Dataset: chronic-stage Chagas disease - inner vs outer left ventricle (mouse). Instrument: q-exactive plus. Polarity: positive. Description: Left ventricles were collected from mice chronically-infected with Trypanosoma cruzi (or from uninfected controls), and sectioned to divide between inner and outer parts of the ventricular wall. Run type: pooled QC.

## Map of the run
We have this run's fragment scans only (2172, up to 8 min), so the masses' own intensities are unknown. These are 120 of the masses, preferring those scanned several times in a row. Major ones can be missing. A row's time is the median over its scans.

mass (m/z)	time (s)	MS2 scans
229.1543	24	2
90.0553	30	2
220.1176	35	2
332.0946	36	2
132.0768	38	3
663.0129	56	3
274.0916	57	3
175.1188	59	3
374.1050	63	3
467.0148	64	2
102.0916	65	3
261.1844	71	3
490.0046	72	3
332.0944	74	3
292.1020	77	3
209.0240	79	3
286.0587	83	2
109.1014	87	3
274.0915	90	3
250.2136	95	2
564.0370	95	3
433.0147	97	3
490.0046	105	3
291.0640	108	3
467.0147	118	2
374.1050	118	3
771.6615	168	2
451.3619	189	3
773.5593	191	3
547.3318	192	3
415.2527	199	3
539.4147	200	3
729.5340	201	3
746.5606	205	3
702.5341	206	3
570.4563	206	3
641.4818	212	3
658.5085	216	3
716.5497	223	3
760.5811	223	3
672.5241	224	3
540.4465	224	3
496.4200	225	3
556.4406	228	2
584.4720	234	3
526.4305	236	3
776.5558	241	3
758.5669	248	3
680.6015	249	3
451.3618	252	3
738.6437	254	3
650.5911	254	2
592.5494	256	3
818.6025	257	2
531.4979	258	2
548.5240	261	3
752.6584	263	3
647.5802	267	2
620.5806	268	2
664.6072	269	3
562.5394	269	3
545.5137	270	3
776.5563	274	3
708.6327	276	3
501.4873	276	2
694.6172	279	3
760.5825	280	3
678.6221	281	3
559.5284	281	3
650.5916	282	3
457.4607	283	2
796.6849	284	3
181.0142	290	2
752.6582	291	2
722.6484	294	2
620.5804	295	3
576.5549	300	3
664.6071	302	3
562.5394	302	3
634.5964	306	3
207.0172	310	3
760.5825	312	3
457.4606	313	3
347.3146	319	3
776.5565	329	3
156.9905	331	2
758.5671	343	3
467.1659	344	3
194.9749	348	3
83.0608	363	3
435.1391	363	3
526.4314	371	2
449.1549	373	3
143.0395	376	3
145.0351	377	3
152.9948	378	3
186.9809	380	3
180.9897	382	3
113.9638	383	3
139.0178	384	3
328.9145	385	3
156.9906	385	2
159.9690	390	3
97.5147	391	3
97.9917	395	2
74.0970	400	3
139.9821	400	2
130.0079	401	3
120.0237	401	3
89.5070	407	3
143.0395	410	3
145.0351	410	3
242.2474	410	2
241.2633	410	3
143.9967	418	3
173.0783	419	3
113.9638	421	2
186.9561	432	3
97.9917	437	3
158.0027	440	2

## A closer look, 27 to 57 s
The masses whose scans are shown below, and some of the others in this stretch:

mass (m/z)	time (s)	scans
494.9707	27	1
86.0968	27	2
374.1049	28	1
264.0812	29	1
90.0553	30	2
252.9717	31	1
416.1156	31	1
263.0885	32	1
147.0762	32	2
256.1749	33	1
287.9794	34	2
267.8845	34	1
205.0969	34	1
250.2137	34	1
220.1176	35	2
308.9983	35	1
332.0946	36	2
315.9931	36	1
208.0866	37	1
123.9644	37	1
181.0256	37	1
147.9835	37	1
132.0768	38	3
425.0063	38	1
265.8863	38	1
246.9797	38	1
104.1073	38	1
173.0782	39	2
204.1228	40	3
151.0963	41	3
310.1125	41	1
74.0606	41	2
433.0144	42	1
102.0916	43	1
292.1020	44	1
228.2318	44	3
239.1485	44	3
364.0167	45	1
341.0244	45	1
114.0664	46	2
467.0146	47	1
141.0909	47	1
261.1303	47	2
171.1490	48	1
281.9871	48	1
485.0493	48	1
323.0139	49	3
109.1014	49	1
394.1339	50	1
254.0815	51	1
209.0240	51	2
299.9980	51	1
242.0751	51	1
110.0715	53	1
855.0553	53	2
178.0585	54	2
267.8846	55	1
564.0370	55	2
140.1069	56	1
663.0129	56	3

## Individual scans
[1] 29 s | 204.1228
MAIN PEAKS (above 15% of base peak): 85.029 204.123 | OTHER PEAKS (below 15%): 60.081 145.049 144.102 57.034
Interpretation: Composition C9H18NO4+; not identified further. Likely class: Carboxylic acids and derivatives.
Peak formulas, by exact mass: 60.081 = C3H10N+; 85.029 = C4H5O2+; 145.049 = C6H9O4+ (loss of C3H9N); 204.123 = precursor

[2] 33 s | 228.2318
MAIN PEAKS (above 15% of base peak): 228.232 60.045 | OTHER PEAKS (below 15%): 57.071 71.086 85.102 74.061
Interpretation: C14H30NO+; most likely C14H29NO as [M+H]+. No structure assigned.
Peak formulas, by exact mass: 57.071 = C4H9+; 60.045 = C2H6NO+; 71.086 = C5H11+; 85.102 = C6H13+; 228.232 = precursor
Ranked candidates for C14H29NO [M+H]+: N-dodecylacetamide, CCCCCCCCCCCCNC(C)=O 32%; not listed 68%

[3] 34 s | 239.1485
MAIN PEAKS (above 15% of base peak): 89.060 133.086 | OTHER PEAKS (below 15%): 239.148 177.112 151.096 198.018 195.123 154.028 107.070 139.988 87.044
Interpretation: Composition C10H23O6+; not identified further.
Peak formulas, by exact mass: 89.060 = C4H9O2+; 177.112 = C8H17O4+ (loss of C2H6O2); 239.148 = precursor

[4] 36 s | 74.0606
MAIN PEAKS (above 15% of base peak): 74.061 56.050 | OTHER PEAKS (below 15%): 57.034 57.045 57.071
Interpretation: Ion formula probably C3H8NO+.
Peak formulas, by exact mass: 56.050 = C3H6N+ (loss of H2O); 57.034 = C3H5O+ (loss of NH3); 74.061 = precursor
Ranked candidates for C3H7NO [M+H]+: 2-aminoprop-2-en-1-ol, C=C(N)CO 15%; N-Methylacetamide, CNC(C)=O 11%; Propanamide, CCC(N)=O 9%; 3-aminoprop-2-en-1-ol, NC=CCO 8%; Aminoacetone, CC(=O)CN 7%; not listed 50%

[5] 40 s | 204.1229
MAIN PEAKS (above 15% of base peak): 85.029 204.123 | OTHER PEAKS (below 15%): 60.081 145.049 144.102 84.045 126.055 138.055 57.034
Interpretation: Composition C9H18NO4+; not identified further. Likely class: Carboxylic acids and derivatives.
Peak formulas, by exact mass: 60.081 = C3H10N+; 85.029 = C4H5O2+; 145.049 = C6H9O4+ (loss of C3H9N); 204.123 = precursor

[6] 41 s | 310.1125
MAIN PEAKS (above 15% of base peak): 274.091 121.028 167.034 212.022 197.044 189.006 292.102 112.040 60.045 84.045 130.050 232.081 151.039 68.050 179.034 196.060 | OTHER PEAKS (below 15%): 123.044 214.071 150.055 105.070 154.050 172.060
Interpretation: C11H19NO9, seen as [M+H]+. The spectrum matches N-acetylneuraminate, OC1(C(=O)O)CC(O)C(N=C(C)O)C(C(O)C(O)CO)O1 (MSI level 2). Could also be Aceneuramic acid (CC(=O)NC(C(O)CC(=O)C(=O)O)C(O)C(O)C(O)CO).
Peak formulas, by exact mass: 60.045 = C2H6NO+; 68.050 = C4H6N+; 84.045 = C4H6NO+; 112.040 = C5H6NO2+; 121.028 = C7H5O2+; 123.044 = C7H7O2+; 130.050 = C5H8NO3+; 150.055 = C8H8NO2+; 151.039 = C8H7O3+; 154.050 = C7H8NO3+; 167.034 = C8H7O4+; 172.060 = C7H10NO4+; 179.034 = C9H7O4+; 196.060 = C9H10NO4+; 197.044 = C9H9O5+; 214.071 = C9H12NO5+; 232.081 = C9H14NO6+ (loss of C2H6O3); 274.091 = C11H16NO7+ (loss of 2 H2O); 292.102 = C11H18NO8+ (loss of H2O)

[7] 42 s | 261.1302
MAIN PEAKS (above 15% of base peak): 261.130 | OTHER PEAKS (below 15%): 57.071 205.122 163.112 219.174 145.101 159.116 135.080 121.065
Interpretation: [M+Na]+ of C10H22O6, probably pentaethylene glycol, OCCOCCOCCOCCOCCO. This ion alone may not settle the call.
Peak formulas, by exact mass: 57.071 = C4H9+; 121.065 = C8H9O+; 135.080 = C9H11O+; 261.130 = precursor

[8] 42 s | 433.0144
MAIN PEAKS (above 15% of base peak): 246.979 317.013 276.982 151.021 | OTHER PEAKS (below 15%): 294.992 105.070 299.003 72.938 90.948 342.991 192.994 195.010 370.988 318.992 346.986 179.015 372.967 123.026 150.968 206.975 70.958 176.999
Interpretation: Likely iron adduct ion: FeC17H17N2O6S+.

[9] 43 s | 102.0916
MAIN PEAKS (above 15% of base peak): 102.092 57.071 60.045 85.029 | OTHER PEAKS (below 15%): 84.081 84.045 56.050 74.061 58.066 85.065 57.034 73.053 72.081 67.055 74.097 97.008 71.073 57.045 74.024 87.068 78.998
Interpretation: Composition C5H12NO+; not identified further.
Peak formulas, by exact mass: 56.050 = C3H6N+ (loss of C2H6O); 57.034 = C3H5O+ (loss of C2H7N); 57.071 = C4H9+ (loss of CH3NO); 58.066 = C3H8N+ (loss of C2H4O); 60.045 = C2H6NO+ (loss of C3H6); 67.055 = C5H7+ (loss of H2O + NH3); 72.081 = C4H10N+ (loss of CH2O); 74.061 = C3H8NO+ (loss of C2H4); 74.097 = C4H12N+ (loss of CO); 84.081 = C5H10N+ (loss of H2O); 85.065 = C5H9O+ (loss of NH3); 102.092 = precursor

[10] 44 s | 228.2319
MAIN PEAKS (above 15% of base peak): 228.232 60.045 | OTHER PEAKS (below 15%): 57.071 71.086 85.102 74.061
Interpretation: C14H30NO+; most likely C14H29NO as [M+H]+. No structure assigned.
Peak formulas, by exact mass: 57.071 = C4H9+; 60.045 = C2H6NO+; 71.086 = C5H11+; 85.102 = C6H13+; 228.232 = precursor
Ranked candidates for C14H29NO [M+H]+: N-dodecylacetamide, CCCCCCCCCCCCNC(C)=O 32%; not listed 68%

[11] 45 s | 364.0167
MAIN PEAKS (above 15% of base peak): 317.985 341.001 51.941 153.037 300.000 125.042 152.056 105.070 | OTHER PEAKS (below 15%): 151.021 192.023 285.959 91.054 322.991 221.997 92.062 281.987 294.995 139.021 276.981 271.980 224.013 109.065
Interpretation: Low-mass fragments fit 105.070 C8H9+, 91.054 C7H7+.

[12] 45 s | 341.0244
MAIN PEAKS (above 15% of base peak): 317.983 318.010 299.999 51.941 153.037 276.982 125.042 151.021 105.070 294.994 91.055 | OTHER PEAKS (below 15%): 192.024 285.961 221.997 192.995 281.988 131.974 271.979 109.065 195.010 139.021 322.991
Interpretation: Low-mass fragments fit 105.070 C8H9+, 91.055 C7H7+. Often a marker: 91.055 (benzyl or tropylium); isomers are possible.

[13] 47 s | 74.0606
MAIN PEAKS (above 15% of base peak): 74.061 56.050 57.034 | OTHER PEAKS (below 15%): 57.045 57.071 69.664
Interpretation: Ion formula probably C3H8NO+.
Peak formulas, by exact mass: 56.050 = C3H6N+ (loss of H2O); 57.034 = C3H5O+ (loss of NH3); 74.061 = precursor
Ranked candidates for C3H7NO [M+H]+: 2-aminoprop-2-en-1-ol, C=C(N)CO 15%; N-Methylacetamide, CNC(C)=O 11%; Propanamide, CCC(N)=O 9%; 3-aminoprop-2-en-1-ol, NC=CCO 8%; Aminoacetone, CC(=O)CN 7%; not listed 50%

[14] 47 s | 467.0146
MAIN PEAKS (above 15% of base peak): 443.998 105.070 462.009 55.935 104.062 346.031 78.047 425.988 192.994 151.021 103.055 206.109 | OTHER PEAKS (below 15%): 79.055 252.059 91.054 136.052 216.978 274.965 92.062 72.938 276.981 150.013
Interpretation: Likely iron adduct ion: FeC17H17NO11+.

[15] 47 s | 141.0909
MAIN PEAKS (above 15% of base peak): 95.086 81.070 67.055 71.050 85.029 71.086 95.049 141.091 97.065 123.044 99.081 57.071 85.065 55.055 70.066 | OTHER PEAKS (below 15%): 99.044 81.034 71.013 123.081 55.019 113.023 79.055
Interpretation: Neutral losses: CH2O2 to 95.086, C2H6O to 95.049, C4H8 to 85.029, C2H4O2 to 81.070. Low-mass fragments fit 123.081 C8H11O+, 99.081 C6H11O+, 99.044 C5H7O2+, 97.065 C6H9O+, 95.086 C7H11+, 95.049 C6H7O+, 85.065 C5H9O+, 85.029 C4H5O2+, 81.070 C6H9+, 81.034 C5H5O+, 79.055 C6H7+, 71.086 C5H11+, 71.050 C4H7O+, 71.013 C3H3O2+, 70.066 C4H8N+, 67.055 C5H7+, 57.071 C4H9+, 55.055 C4H7+, 55.019 C3H3O+. Often a marker: 70.066 (proline immonium); isomers are possible.

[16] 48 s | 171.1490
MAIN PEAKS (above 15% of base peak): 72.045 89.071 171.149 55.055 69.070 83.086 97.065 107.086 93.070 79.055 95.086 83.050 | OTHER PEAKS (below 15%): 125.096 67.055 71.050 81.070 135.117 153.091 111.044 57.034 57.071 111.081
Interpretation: C9H19N2O+; most likely C9H18N2O as [M+H]+. No structure assigned. This scan alone may not settle the call.
Peak formulas, by exact mass: 55.055 = C4H7+; 57.034 = C3H5O+; 57.071 = C4H9+; 67.055 = C5H7+; 69.070 = C5H9+; 71.050 = C4H7O+; 72.045 = C3H6NO+ (loss of C6H13N); 79.055 = C6H7+; 81.070 = C6H9+ (loss of C3H10N2O); 83.050 = C5H7O+ (loss of C4H12N2); 83.086 = C6H11+ (loss of C3H8N2O); 89.071 = C3H9N2O+ (loss of C6H10); 93.070 = C7H9+; 95.086 = C7H11+ (loss of C2H8N2O); 97.065 = C6H9O+ (loss of C3H10N2); 107.086 = C8H11+; 111.081 = C7H11O+ (loss of C2H8N2); 125.096 = C8H13O+ (loss of CH6N2); 171.149 = precursor
Ranked candidates for C9H18N2O [M+H]+: 3-Cyclohexyl-1,1-dimethylurea, CN(C)C(=O)NC1CCCCC1 31%; not listed 69%

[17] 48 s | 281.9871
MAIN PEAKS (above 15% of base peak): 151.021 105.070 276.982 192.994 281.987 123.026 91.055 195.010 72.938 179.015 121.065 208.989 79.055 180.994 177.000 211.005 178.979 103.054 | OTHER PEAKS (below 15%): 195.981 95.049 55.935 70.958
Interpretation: Likely iron adduct ion: FeC10H12NO3S+.

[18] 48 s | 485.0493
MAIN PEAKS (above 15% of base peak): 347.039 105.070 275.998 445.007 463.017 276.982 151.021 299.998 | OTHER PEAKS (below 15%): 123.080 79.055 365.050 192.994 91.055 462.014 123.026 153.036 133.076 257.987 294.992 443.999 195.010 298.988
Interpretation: Low-mass fragments fit 105.070 C8H9+, 91.055 C7H7+, 79.055 C6H7+.

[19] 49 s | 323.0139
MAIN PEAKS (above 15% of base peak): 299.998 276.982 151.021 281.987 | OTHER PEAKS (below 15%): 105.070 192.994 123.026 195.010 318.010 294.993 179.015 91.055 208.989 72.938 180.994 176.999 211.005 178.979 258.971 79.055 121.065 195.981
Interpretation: Likely iron adduct ion: FeC12H15N2O3S+.

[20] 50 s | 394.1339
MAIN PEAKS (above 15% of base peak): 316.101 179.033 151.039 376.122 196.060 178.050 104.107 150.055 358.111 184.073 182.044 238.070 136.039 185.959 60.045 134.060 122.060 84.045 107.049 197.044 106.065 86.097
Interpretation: Low-mass fragments fit 122.060 C7H8NO+, 107.049 C7H7O+, 106.065 C7H8N+, 104.107 C5H14NO+, 86.097 C5H12N+, 84.045 C4H6NO+, 60.045 C2H6NO+. Often a marker: 104.107 (choline), 84.045 (glutamate or glutamine fragment); isomers are possible.

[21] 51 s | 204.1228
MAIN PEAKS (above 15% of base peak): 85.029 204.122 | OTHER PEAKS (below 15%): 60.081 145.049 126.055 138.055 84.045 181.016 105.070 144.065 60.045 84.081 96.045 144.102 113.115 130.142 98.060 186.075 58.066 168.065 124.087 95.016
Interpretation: [M]+ of C9H18NO4; a weak lead is Acetylcarnitine, CC(=O)OC(CC(=O)O)C[N+](C)(C)C or something close to it. Likely class: Fatty Acyls.
Peak formulas, by exact mass: 60.081 = C3H10N+; 84.045 = C4H6NO+; 85.029 = C4H5O2+; 126.055 = C6H8NO2+; 138.055 = C7H8NO2+; 145.049 = C6H9O4+ (loss of C3H9N); 204.122 = precursor

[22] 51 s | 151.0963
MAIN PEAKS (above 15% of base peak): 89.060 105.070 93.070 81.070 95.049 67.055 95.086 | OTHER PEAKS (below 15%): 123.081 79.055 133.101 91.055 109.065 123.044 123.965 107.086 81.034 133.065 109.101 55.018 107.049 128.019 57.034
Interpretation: C6H15O4+; most likely C6H14O4 as [M+H]+. No structure assigned.
Peak formulas, by exact mass: 67.055 = C5H7+; 79.055 = C6H7+; 81.034 = C5H5O+; 89.060 = C4H9O2+ (loss of C2H6O2)
Ranked candidates for C6H14O4 [M+H]+: Triethylene glycol, OCCOCCOCCO 62%; not listed 38%

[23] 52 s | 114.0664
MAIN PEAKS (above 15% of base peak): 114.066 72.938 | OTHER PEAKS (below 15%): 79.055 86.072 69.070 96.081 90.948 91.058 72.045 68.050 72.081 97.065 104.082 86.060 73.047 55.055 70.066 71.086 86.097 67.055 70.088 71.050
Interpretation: Composition C4H8N3O+; not identified further.

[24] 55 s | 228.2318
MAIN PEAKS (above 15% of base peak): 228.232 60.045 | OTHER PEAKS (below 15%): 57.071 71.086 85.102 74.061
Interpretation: C14H30NO+; most likely C14H29NO as [M+H]+. No structure assigned.
Peak formulas, by exact mass: 57.071 = C4H9+; 60.045 = C2H6NO+; 71.086 = C5H11+; 85.102 = C6H13+; 228.232 = precursor
Ranked candidates for C14H29NO [M+H]+: N-dodecylacetamide, CCCCCCCCCCCCNC(C)=O 32%; not listed 68%

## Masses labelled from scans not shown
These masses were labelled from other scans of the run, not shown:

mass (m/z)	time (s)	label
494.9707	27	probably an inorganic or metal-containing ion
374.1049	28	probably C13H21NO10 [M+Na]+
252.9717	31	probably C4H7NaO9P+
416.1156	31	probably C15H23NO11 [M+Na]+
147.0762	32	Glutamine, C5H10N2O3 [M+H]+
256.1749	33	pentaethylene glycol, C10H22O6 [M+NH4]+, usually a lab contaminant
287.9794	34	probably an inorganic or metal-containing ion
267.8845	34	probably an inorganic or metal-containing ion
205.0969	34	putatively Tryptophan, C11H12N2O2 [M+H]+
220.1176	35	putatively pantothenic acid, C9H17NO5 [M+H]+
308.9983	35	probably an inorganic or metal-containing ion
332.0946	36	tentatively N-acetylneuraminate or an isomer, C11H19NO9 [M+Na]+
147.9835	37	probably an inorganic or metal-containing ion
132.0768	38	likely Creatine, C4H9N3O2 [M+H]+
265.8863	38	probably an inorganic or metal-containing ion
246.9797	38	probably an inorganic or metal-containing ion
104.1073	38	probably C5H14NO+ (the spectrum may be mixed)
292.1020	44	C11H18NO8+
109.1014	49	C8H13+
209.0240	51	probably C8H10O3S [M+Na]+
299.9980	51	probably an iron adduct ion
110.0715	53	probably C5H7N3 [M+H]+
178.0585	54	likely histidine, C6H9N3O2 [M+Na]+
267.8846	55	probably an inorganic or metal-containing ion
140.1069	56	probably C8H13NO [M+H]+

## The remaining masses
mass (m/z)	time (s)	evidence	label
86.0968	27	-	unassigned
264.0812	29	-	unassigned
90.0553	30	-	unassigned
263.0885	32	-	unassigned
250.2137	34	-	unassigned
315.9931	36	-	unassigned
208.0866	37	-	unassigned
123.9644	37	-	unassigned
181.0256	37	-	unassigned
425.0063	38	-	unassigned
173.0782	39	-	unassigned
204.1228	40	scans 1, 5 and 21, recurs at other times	tentatively Acetylcarnitine or an isomer, C9H18NO4 [M]+ (perhaps background, or a peak's tail)
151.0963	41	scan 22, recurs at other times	probably C6H14O4 [M+H]+ (perhaps background, or a peak's tail)
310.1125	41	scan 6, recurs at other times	putatively N-acetylneuraminate or an isomer, C11H19NO9 [M+H]+ (perhaps background, or a peak's tail)
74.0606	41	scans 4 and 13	tentatively C3H8NO+
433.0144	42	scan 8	probably an iron adduct ion
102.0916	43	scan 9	C5H12NO+
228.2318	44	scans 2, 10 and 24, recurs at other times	probably C14H29NO [M+H]+ (perhaps background, or a peak's tail)
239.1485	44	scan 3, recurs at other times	C10H23O6+ (perhaps background, or a peak's tail)
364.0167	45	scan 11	unassigned
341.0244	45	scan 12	unassigned
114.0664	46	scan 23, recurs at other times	probably C4H8N3O+ (perhaps background, or a peak's tail)
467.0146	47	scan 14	probably an iron adduct ion
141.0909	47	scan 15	unassigned
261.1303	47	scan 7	likely pentaethylene glycol, C10H22O6 [M+Na]+, usually a lab contaminant
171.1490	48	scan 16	probably C9H18N2O [M+H]+
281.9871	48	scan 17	probably an iron adduct ion
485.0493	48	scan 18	unassigned
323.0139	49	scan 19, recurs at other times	probably an iron adduct ion (perhaps background, or a peak's tail)
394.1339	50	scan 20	unassigned
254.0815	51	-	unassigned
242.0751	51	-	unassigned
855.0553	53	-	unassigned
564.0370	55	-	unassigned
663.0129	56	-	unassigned